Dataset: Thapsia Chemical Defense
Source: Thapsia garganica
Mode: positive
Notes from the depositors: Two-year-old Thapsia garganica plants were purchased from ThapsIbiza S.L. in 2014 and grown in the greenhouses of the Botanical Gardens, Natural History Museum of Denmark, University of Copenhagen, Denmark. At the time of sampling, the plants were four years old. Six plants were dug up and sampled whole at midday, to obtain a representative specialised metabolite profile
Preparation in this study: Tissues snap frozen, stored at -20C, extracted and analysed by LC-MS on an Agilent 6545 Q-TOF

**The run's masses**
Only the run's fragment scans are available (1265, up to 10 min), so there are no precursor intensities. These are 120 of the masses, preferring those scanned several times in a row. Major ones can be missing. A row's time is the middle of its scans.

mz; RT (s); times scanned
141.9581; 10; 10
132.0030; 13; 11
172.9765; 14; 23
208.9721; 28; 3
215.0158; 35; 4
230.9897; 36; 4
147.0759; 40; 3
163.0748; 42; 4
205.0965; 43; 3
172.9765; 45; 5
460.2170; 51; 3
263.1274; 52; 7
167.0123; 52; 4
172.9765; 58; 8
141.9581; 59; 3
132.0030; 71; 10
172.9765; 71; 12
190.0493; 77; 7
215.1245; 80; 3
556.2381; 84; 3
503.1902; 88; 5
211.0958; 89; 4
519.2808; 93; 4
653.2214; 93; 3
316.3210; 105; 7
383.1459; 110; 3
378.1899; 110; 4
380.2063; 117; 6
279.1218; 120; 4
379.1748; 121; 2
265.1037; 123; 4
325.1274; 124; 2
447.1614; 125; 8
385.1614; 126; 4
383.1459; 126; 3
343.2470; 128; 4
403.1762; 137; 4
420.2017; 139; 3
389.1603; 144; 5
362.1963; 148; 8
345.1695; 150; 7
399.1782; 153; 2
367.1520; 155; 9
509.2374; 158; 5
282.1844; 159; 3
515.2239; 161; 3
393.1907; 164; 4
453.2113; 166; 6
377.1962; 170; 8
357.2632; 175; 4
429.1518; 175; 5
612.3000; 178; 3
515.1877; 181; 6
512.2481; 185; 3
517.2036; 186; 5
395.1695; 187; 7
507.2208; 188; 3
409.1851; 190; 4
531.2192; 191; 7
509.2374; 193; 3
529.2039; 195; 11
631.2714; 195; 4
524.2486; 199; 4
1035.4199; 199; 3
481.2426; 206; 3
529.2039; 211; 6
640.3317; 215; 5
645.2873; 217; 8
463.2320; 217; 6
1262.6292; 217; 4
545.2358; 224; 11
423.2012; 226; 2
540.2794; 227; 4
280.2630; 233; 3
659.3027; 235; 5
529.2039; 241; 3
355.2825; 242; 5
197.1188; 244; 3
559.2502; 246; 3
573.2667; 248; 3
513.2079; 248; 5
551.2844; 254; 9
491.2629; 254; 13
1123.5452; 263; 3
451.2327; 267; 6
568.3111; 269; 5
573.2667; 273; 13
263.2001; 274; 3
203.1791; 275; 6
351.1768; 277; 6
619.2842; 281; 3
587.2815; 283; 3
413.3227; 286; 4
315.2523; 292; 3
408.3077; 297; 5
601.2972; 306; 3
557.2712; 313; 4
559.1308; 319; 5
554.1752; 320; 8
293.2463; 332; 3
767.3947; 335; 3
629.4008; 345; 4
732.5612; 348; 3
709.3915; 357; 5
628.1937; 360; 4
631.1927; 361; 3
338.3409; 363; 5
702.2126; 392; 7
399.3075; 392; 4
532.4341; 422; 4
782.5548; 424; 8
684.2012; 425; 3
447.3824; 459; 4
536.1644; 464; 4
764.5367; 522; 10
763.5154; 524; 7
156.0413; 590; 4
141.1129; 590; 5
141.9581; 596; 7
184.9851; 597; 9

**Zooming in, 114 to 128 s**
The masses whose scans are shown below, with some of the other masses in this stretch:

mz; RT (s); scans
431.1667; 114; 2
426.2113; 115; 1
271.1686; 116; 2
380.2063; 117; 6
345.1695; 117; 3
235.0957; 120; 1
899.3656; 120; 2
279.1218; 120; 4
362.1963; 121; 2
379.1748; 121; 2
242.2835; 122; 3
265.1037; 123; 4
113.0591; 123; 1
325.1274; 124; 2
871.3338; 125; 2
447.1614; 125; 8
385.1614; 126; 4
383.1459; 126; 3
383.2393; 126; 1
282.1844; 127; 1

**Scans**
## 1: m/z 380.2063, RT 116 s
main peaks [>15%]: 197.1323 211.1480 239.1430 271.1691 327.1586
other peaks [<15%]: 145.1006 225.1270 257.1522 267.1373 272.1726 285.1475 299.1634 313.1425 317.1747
Ion C20H30NO6+, likely [M+NH4]+ of C20H26O6; structure open.
Annotated peaks: 145.1006: C11H13+; 197.1323: C15H17+; 211.1480: C16H19+; 239.1430: C17H19O+; 257.1522: C17H21O2+; 267.1373: C18H19O2+; 271.1691: C18H23O2+; 285.1475: C18H21O3+; 299.1634: C19H23O3+; 313.1425: C19H21O4+; 317.1747: C19H25O4+ (loss of CH5NO2); 327.1586: C20H23O4+ (loss of 2 H2O + NH3)

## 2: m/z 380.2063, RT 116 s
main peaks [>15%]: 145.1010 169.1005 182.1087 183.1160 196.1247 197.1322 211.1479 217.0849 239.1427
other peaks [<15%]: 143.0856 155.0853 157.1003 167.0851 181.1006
Best ion formula, uncertain: C20H30NO6+.
Annotated peaks: 143.0856: C11H11+; 145.1010: C11H13+; 155.0853: C12H11+; 157.1003: C12H13+; 167.0851: C13H11+; 169.1005: C13H13+; 181.1006: C14H13+; 182.1087: C14H14+•; 183.1160: C14H15+; 196.1247: C15H16+•; 197.1322: C15H17+; 211.1479: C16H19+; 217.0849: C13H13O3+; 239.1427: C17H19O+

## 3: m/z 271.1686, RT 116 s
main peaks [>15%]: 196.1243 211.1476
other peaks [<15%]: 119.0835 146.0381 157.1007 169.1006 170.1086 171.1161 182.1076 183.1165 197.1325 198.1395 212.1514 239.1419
Best ion formula, uncertain: C18H23O2+.
Annotated peaks: 157.1007: C12H13+; 169.1006: C13H13+; 183.1165: C14H15+ (loss of C4H8O2); 196.1243: C15H16+•; 197.1325: C15H17+ (loss of C3H6O2); 211.1476: C16H19+ (loss of C2H4O2)

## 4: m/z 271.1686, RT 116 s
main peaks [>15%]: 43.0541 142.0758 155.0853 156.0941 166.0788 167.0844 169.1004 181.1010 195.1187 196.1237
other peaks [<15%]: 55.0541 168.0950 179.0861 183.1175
Ion C18H23O2+, likely [M+H]+ of C18H22O2; structure open.
Annotated peaks: 43.0541: C3H7+; 55.0541: C4H7+; 142.0758: C11H10+•; 155.0853: C12H11+; 167.0844: C13H11+; 169.1004: C13H13+; 181.1010: C14H13+ (loss of C4H10O2); 196.1237: C15H16+•

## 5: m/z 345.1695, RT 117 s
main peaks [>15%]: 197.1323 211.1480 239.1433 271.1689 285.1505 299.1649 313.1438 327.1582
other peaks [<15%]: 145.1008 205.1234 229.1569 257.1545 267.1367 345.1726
Appears at about the same time as scan 1, and the two masses fit one molecule, C20H26O6, as [M+NH4]+ there and [M+H-H2O]+ here. That would make the ion C20H25O5+.
Annotated peaks: 197.1323: C15H17+; 211.1480: C16H19+; 239.1433: C17H19O+; 267.1367: C18H19O2+ (loss of C2H6O3); 271.1689: C18H23O2+ (loss of C2H2O3); 299.1649: C19H23O3+ (loss of CH2O2); 313.1438: C19H21O4+ (loss of CH4O); 327.1582: C20H23O4+ (loss of H2O)

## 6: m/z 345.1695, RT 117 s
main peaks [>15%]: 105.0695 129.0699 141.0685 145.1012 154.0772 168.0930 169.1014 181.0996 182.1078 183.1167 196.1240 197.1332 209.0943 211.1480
Elutes with scan 1, and the two masses fit one molecule, C20H26O6, as [M+NH4]+ there and [M+H-H2O]+ here. From this scan alone: Mass differences fit C6H10O5 to 183.1167. Fragments with one fitting formula: 169.1014 C13H13+, 145.1012 C11H13+, 129.0699 C10H9+, 105.0695 C8H9+. Formula: undetermined. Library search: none.

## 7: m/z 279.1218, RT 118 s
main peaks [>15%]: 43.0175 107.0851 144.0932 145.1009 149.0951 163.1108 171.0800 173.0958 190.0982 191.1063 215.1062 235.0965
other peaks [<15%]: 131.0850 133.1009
Composition C15H19O5+; not identified further.
Annotated peaks: 43.0175: C2H3O+; 107.0851: C8H11+; 131.0850: C10H11+; 133.1009: C10H13+; 144.0932: C11H12+•; 145.1009: C11H13+; 149.0951: C10H13O+; 163.1108: C11H15O+; 171.0800: C12H11O+; 173.0958: C12H13O+; 190.0982: C12H14O2+•; 191.1063: C12H15O2+ (loss of C3H4O3); 215.1062: C14H15O2+ (loss of CH2O2 + H2O); 235.0965: C13H15O4+ (loss of C2H4O)

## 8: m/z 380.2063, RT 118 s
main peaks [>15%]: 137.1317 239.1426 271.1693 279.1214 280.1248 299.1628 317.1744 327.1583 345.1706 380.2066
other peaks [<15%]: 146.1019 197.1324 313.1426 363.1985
Best ion formula, uncertain: C20H30NO6+.
Chance of each structure for C20H26O6 [M+NH4]+: C=CC1(C)CCC2C(C)(C)C3C=C(CC(=O)OC)C2(OC3=O)C1C(=O)O 15%; gibberellin A25, C=C1CC23CC1CCC2C1(C(=O)O)CCCC(C)(C(=O)O)C1C3C(=O)O 9%; C=C1CC23CC1CCC2C12CC(OC)C(O)C(C)(C(=O)O1)C2C3C(=O)O 7%; something else 69%
Annotated peaks: 137.1317: C10H17+; 197.1324: C15H17+; 239.1426: C17H19O+; 271.1693: C18H23O2+; 279.1214: C15H19O5+; 299.1628: C19H23O3+; 313.1426: C19H21O4+; 317.1744: C19H25O4+ (loss of CH5NO2); 327.1583: C20H23O4+ (loss of 2 H2O + NH3); 345.1706: C20H25O5+ (loss of H2O + NH3); 380.2066: C20H30NO6+ (precursor)

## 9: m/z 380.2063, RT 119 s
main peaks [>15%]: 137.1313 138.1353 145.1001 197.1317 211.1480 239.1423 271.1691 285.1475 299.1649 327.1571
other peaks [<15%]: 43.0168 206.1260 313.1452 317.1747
Ion C20H30NO6+, likely [M+NH4]+ of C20H26O6; structure open.
Annotated peaks: 43.0168: C2H3O+; 137.1313: C10H17+; 145.1001: C11H13+; 197.1317: C15H17+; 211.1480: C16H19+; 239.1423: C17H19O+; 271.1691: C18H23O2+; 285.1475: C18H21O3+; 299.1649: C19H23O3+; 317.1747: C19H25O4+ (loss of CH5NO2); 327.1571: C20H23O4+ (loss of 2 H2O + NH3)

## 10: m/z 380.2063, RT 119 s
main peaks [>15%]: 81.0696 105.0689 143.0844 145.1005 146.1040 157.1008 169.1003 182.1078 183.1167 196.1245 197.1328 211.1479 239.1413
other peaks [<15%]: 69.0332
Best ion formula, uncertain: C20H30NO6+.
Annotated peaks: 69.0332: C4H5O+; 81.0696: C6H9+; 105.0689: C8H9+; 143.0844: C11H11+; 145.1005: C11H13+; 157.1008: C12H13+; 169.1003: C13H13+; 182.1078: C14H14+•; 183.1167: C14H15+; 196.1245: C15H16+•; 197.1328: C15H17+; 211.1479: C16H19+; 239.1413: C17H19O+

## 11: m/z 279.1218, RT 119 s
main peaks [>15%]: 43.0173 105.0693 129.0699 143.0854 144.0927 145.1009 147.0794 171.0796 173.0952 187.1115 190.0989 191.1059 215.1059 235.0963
Composition C15H19O5+; not identified further.
Annotated peaks: 43.0173: C2H3O+; 105.0693: C8H9+; 129.0699: C10H9+; 143.0854: C11H11+; 144.0927: C11H12+•; 145.1009: C11H13+; 147.0794: C10H11O+; 171.0796: C12H11O+; 173.0952: C12H13O+; 187.1115: C13H15O+ (loss of C2H4O4); 190.0989: C12H14O2+•; 191.1059: C12H15O2+ (loss of C3H4O3); 215.1059: C14H15O2+ (loss of CH2O2 + H2O); 235.0963: C13H15O4+ (loss of C2H4O)

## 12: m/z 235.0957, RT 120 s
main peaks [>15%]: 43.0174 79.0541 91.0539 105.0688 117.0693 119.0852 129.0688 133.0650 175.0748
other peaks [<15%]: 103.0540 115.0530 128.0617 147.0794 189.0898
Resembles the [M+H]+ spectrum of 7,8-dihydroxy-3,5,7-trimethyl-8H-isochromen-6-one (CC1=CC2=C(C)C(=O)C(C)(O)C(O)C2=CO1, m/z 223.0965); the precursor differs by +C. That gives C13H14O4 ([M+H]+). The link is tentative.
Annotated peaks: 43.0174: C2H3O+; 79.0541: C6H7+; 91.0539: C7H7+; 103.0540: C8H7+; 105.0688: C8H9+; 115.0530: C9H7+; 117.0693: C9H9+; 119.0852: C9H11+; 129.0688: C10H9+; 133.0650: C9H9O+; 147.0794: C10H11O+ (loss of C3H4O3); 175.0748: C11H11O2+ (loss of C2H4O2); 189.0898: C12H13O2+ (loss of CH2O2)

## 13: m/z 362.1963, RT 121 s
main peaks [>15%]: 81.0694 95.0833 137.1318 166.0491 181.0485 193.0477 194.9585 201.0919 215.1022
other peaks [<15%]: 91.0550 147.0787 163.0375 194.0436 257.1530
Composition C20H28NO5+; not identified further.
Annotated peaks: 81.0694: C6H9+; 91.0550: C7H7+; 137.1318: C10H17+; 147.0787: C10H11O+; 163.0375: C9H7O3+; 166.0491: C8H8NO3+; 181.0485: C9H9O4+; 193.0477: C10H9O4+; 194.0436: C9H8NO4+; 257.1530: C17H21O2+

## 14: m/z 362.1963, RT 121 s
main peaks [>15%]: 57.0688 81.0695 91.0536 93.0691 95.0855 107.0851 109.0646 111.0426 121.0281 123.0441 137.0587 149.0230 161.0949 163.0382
Ion C20H28NO5+, likely [M+H]+ of C20H27NO5; structure open.
Annotated peaks: 57.0688: C4H9+; 81.0695: C6H9+; 91.0536: C7H7+; 93.0691: C7H9+; 95.0855: C7H11+; 107.0851: C8H11+; 109.0646: C7H9O+; 111.0426: C6H7O2+; 121.0281: C7H5O2+; 123.0441: C7H7O2+; 137.0587: C8H9O2+; 149.0230: C8H5O3+; 161.0949: C11H13O+; 163.0382: C9H7O3+

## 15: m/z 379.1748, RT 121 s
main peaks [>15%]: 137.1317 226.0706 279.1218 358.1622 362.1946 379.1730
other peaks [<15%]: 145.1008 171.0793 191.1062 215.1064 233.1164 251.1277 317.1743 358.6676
Ion C20H27O7+, likely [M+H]+ of C20H26O7; structure open.
Chance of each structure for C20H26O7 [M+H]+: C=C1C(=O)OC2C1C(OC(=O)C(C)=CC)CC(C)=C1C(O)C(O)C(C)(O)C12 10%; Compositae, C=C1C(=O)OC2C1C(OC(=O)C(C)=CC)CC(C)(O)C13CCC(C)(OO1)C23 5%; something else 85%
Annotated peaks: 137.1317: C10H17+; 145.1008: C11H13+; 171.0793: C12H11O+; 191.1062: C12H15O2+; 215.1064: C14H15O2+; 233.1164: C14H17O3+; 251.1277: C14H19O4+; 279.1218: C15H19O5+; 317.1743: C19H25O4+ (loss of CH2O3); 379.1730: C20H27O7+ (precursor)

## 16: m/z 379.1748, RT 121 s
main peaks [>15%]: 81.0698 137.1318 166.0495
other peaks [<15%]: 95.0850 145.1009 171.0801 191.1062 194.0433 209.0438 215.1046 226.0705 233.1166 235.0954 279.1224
Ion C20H27O7+, likely [M+H]+ of C20H26O7; structure open.
Annotated peaks: 81.0698: C6H9+; 95.0850: C7H11+; 137.1318: C10H17+; 145.1009: C11H13+; 171.0801: C12H11O+; 191.1062: C12H15O2+; 209.0438: C10H9O5+; 215.1046: C14H15O2+; 233.1166: C14H17O3+; 235.0954: C13H15O4+; 279.1224: C15H19O5+

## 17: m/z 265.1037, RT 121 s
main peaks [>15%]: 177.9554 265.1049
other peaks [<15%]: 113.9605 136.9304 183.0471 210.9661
Best ion formula, uncertain: C12H18NaO5+. A better scan would help confirm this.

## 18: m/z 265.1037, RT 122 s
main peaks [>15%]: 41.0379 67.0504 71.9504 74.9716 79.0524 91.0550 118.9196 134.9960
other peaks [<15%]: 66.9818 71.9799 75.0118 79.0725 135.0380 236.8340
Best ion formula, uncertain: C12H18NaO5+. A better scan would help confirm this. Some main peaks are unassigned, so the spectrum may be mixed.

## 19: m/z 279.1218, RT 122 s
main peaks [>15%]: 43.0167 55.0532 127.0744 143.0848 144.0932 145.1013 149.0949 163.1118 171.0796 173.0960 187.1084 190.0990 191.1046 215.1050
Ion C15H19O5+, likely [M+H]+ of C15H18O5; structure open.
Annotated peaks: 43.0167: C2H3O+; 55.0532: C4H7+; 127.0744: C7H11O2+; 143.0848: C11H11+; 144.0932: C11H12+•; 145.1013: C11H13+; 149.0949: C10H13O+; 163.1118: C11H15O+; 171.0796: C12H11O+; 173.0960: C12H13O+; 190.0990: C12H14O2+•; 191.1046: C12H15O2+ (loss of C3H4O3); 215.1050: C14H15O2+ (loss of CH2O2 + H2O)

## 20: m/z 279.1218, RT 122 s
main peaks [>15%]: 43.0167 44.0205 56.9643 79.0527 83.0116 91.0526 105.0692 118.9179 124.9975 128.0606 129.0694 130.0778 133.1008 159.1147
Ion C15H19O5+, likely [M+H]+ of C15H18O5; structure open.
Chance of each structure for C15H18O5 [M+H]+: Epipentalenolactone F, CC1(C)CC2C=C(C(=O)O)C3COC(=O)C4(CO4)C23C1 10%; something else 90%
Annotated peaks: 43.0167: C2H3O+; 79.0527: C6H7+; 83.0116: C4H3O2+; 91.0526: C7H7+; 105.0692: C8H9+; 128.0606: C10H8+•; 129.0694: C10H9+; 130.0778: C10H10+•; 133.1008: C10H13+

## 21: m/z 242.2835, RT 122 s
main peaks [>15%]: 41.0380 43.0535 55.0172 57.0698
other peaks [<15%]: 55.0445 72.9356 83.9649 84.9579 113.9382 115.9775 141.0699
Composition C16H36N+; not identified further. Likely class: Organonitrogen compounds. A better scan would help confirm this.
Annotated peaks: 41.0380: C3H5+; 43.0535: C3H7+; 57.0698: C4H9+

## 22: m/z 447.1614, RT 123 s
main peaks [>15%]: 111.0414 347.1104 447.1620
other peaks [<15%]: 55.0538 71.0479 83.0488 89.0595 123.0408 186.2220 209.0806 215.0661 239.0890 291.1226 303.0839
Ion C21H28NaO9+, likely [M+Na]+ of C21H28O9; structure open.
Chance of each structure for C21H28O9 [M+Na]+: CC=C(C)C(=O)OC(c1cc(OC)c2c(c1)OCO2)C(C)OC(=O)C(C)(O)C(C)O (in silico) 16%; something else 84%
Annotated peaks: 55.0538: C4H7+; 71.0479: C4H7O+; 83.0488: C5H7O+; 89.0595: C4H9O2+; 111.0414: C4H8NaO2+; 123.0408: C5H8NaO2+; 209.0806: C11H13O4+; 215.0661: C11H12NaO3+; 291.1226: C16H19O5+; 447.1620: C21H28NaO9+ (precursor)

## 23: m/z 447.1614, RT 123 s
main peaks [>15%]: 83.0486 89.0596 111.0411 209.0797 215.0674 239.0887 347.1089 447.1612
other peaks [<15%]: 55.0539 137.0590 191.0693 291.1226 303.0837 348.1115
Ion C21H28NaO9+, likely [M+Na]+ of C21H28O9; structure open.
Chance of each structure for C21H28O9 [M+Na]+: CC=C(C)C(=O)OC(c1cc(OC)c2c(c1)OCO2)C(C)OC(=O)C(C)(O)C(C)O (in silico) 16%; something else 84%
Annotated peaks: 55.0539: C4H7+; 83.0486: C5H7O+; 89.0596: C4H9O2+; 111.0411: C4H8NaO2+; 137.0590: C8H9O2+; 191.0693: C11H11O3+; 209.0797: C11H13O4+; 215.0674: C11H12NaO3+; 291.1226: C16H19O5+; 447.1612: C21H28NaO9+ (precursor)

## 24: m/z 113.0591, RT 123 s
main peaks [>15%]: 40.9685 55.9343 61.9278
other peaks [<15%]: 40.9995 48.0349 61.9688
Best ion formula, uncertain: C6H9O2+. A better scan would help confirm this. Some main peaks are unassigned, so the spectrum may be mixed.

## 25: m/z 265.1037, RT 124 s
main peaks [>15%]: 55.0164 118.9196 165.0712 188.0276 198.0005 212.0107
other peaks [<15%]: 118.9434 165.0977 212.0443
Best ion formula, uncertain: C12H18NaO5+. A better scan would help confirm this. Some main peaks are unassigned, so the spectrum may be mixed.

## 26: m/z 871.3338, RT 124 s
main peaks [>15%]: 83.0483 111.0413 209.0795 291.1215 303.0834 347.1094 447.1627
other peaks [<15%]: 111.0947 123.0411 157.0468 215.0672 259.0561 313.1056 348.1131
Appears at about the same time as scan 22, and the two masses fit one molecule, C21H28O9, as [M+Na]+ there and [2M+Na]+ here. So this ion is probably C42H56NaO18+.
Annotated peaks: 83.0483: C5H7O+; 111.0413: C4H8NaO2+; 123.0411: C5H8NaO2+; 209.0795: C11H13O4+; 215.0672: C11H12NaO3+; 291.1215: C16H19O5+

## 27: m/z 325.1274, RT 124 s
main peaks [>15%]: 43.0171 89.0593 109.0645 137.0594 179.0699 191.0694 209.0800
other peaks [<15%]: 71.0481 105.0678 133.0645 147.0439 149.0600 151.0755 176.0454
Ion C16H21O7+, likely [M+H]+ of C16H20O7; structure open.
Chance of each structure for C16H20O7 [M+H]+: COc1cc(C(O)C(C)OC(=O)C2(C)OC2C)cc2c1OCO2 (in silico) 13%; something else 87%
Annotated peaks: 43.0171: C2H3O+; 71.0481: C4H7O+; 89.0593: C4H9O2+; 109.0645: C7H9O+; 133.0645: C9H9O+; 137.0594: C8H9O2+; 147.0439: C9H7O2+; 149.0600: C9H9O2+; 151.0755: C9H11O2+; 179.0699: C10H11O3+; 191.0694: C11H11O3+; 209.0800: C11H13O4+

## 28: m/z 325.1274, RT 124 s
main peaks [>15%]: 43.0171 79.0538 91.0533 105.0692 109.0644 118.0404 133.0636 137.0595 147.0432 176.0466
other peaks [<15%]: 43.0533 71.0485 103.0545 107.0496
Ion C16H21O7+, likely [M+H]+ of C16H20O7; structure open.
Annotated peaks: 43.0171: C2H3O+; 43.0533: C3H7+; 71.0485: C4H7O+; 79.0538: C6H7+; 91.0533: C7H7+; 103.0545: C8H7+; 105.0692: C8H9+; 107.0496: C7H7O+; 109.0644: C7H9O+; 118.0404: C8H6O+•; 133.0636: C9H9O+; 137.0595: C8H9O2+; 147.0432: C9H7O2+; 176.0466: C10H8O3+•

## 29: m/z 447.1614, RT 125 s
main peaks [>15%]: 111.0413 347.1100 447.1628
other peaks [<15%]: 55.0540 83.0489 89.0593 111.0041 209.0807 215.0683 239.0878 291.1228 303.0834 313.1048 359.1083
Ion C21H28NaO9+, likely [M+Na]+ of C21H28O9; structure open.
Chance of each structure for C21H28O9 [M+Na]+: CC=C(C)C(=O)OC(c1cc(OC)c2c(c1)OCO2)C(C)OC(=O)C(C)(O)C(C)O (in silico) 16%; something else 84%
Annotated peaks: 55.0540: C4H7+; 83.0489: C5H7O+; 111.0041: C3H4NaO3+; 111.0413: C4H8NaO2+; 209.0807: C11H13O4+; 239.0878: C10H16NaO5+; 291.1228: C16H19O5+; 447.1628: C21H28NaO9+ (precursor)

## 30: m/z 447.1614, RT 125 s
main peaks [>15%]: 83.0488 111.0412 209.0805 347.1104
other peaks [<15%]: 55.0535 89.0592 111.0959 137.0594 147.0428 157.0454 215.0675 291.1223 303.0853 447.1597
Ion C21H28NaO9+, likely [M+Na]+ of C21H28O9; structure open.
Chance of each structure for C21H28O9 [M+Na]+: CC=C(C)C(=O)OC(c1cc(OC)c2c(c1)OCO2)C(C)OC(=O)C(C)(O)C(C)O (in silico) 16%; something else 84%
Annotated peaks: 55.0535: C4H7+; 83.0488: C5H7O+; 89.0592: C4H9O2+; 111.0412: C4H8NaO2+; 137.0594: C8H9O2+; 209.0805: C11H13O4+; 215.0675: C11H12NaO3+; 291.1223: C16H19O5+; 303.0853: C16H15O6+; 447.1597: C21H28NaO9+ (precursor)

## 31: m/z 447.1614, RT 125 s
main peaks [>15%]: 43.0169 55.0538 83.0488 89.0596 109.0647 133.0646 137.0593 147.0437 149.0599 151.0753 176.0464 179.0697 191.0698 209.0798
Ion C21H28NaO9+, likely [M+Na]+ of C21H28O9; structure open.
Annotated peaks: 43.0169: C2H3O+; 55.0538: C4H7+; 83.0488: C5H7O+; 89.0596: C4H9O2+; 109.0647: C7H9O+; 133.0646: C9H9O+; 137.0593: C8H9O2+; 147.0437: C9H7O2+; 149.0599: C9H9O2+; 151.0753: C9H11O2+; 176.0464: C10H8O3+•; 179.0697: C10H11O3+; 191.0698: C11H11O3+; 209.0798: C11H13O4+

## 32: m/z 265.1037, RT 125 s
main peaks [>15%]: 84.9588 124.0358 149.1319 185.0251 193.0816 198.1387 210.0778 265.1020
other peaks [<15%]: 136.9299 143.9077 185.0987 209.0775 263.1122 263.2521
Best ion formula, uncertain: C12H18NaO5+. A better scan would help confirm this. Some main peaks are unassigned, so the spectrum may be mixed.

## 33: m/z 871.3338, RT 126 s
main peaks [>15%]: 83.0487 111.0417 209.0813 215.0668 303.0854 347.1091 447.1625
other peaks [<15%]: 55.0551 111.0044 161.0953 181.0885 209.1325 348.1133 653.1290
Comes out with scan 22, and together they fit one molecule, C21H28O9, as [M+Na]+ there and [2M+Na]+ here. The ion is then C42H56NaO18+.
Chance of each structure for C21H28O9 [2M+Na]+: CC=C(C)C(=O)OC(c1cc(OC)c2c(c1)OCO2)C(C)OC(=O)C(C)(O)C(C)O (in silico) 16%; something else 84%
Annotated peaks: 55.0551: C4H7+; 83.0487: C5H7O+; 111.0044: C3H4NaO3+; 111.0417: C4H8NaO2+; 161.0953: C11H13O+; 209.0813: C11H13O4+; 209.1325: C16H17+; 215.0668: C11H12NaO3+; 303.0854: C16H15O6+

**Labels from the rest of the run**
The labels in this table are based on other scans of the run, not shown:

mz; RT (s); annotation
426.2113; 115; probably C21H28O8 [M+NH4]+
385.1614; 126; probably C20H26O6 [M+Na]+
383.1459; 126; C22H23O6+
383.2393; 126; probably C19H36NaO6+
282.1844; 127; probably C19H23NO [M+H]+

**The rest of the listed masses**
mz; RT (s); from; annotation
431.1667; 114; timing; probably [M+Na]+ of the molecule that gives 426.2113 (C21H28O8)
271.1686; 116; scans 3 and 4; probably C18H22O2 [M+H]+
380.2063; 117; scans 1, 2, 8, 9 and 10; probably C20H26O6 [M+NH4]+
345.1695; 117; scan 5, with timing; probably [M+H-H2O]+ of the molecule that gives 380.2063 (C20H26O6)
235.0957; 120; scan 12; probably C13H14O4 [M+H]+
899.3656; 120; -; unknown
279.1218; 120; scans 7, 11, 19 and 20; probably C15H18O5 [M+H]+
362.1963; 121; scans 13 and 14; probably C20H27NO5 [M+H]+
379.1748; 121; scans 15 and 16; probably C20H26O7 [M+H]+
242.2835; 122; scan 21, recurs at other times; probably C16H36N+ (perhaps background, or a peak's tail)
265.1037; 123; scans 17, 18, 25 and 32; tentatively C12H18NaO5+
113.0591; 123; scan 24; tentatively C6H9O2+ (the spectrum may be mixed)
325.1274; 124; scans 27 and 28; probably C16H20O7 [M+H]+
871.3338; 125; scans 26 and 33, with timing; probably [2M+Na]+ of the molecule that gives 447.1614 (C21H28O9)
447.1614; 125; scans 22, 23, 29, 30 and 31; probably C21H28O9 [M+Na]+

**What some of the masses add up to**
- At 115 s, 2 masses probably come from one molecule, C21H28O8: 426.2113 [M+NH4]+ and 431.1667 [M+Na]+.
- At 117 s, 2 masses probably come from one molecule, C20H26O6: 380.2063 [M+NH4]+ and 345.1695 [M+H-H2O]+.
- At 125 s, 2 masses probably come from one molecule, C21H28O9: 447.1614 [M+Na]+ and 871.3338 [2M+Na]+.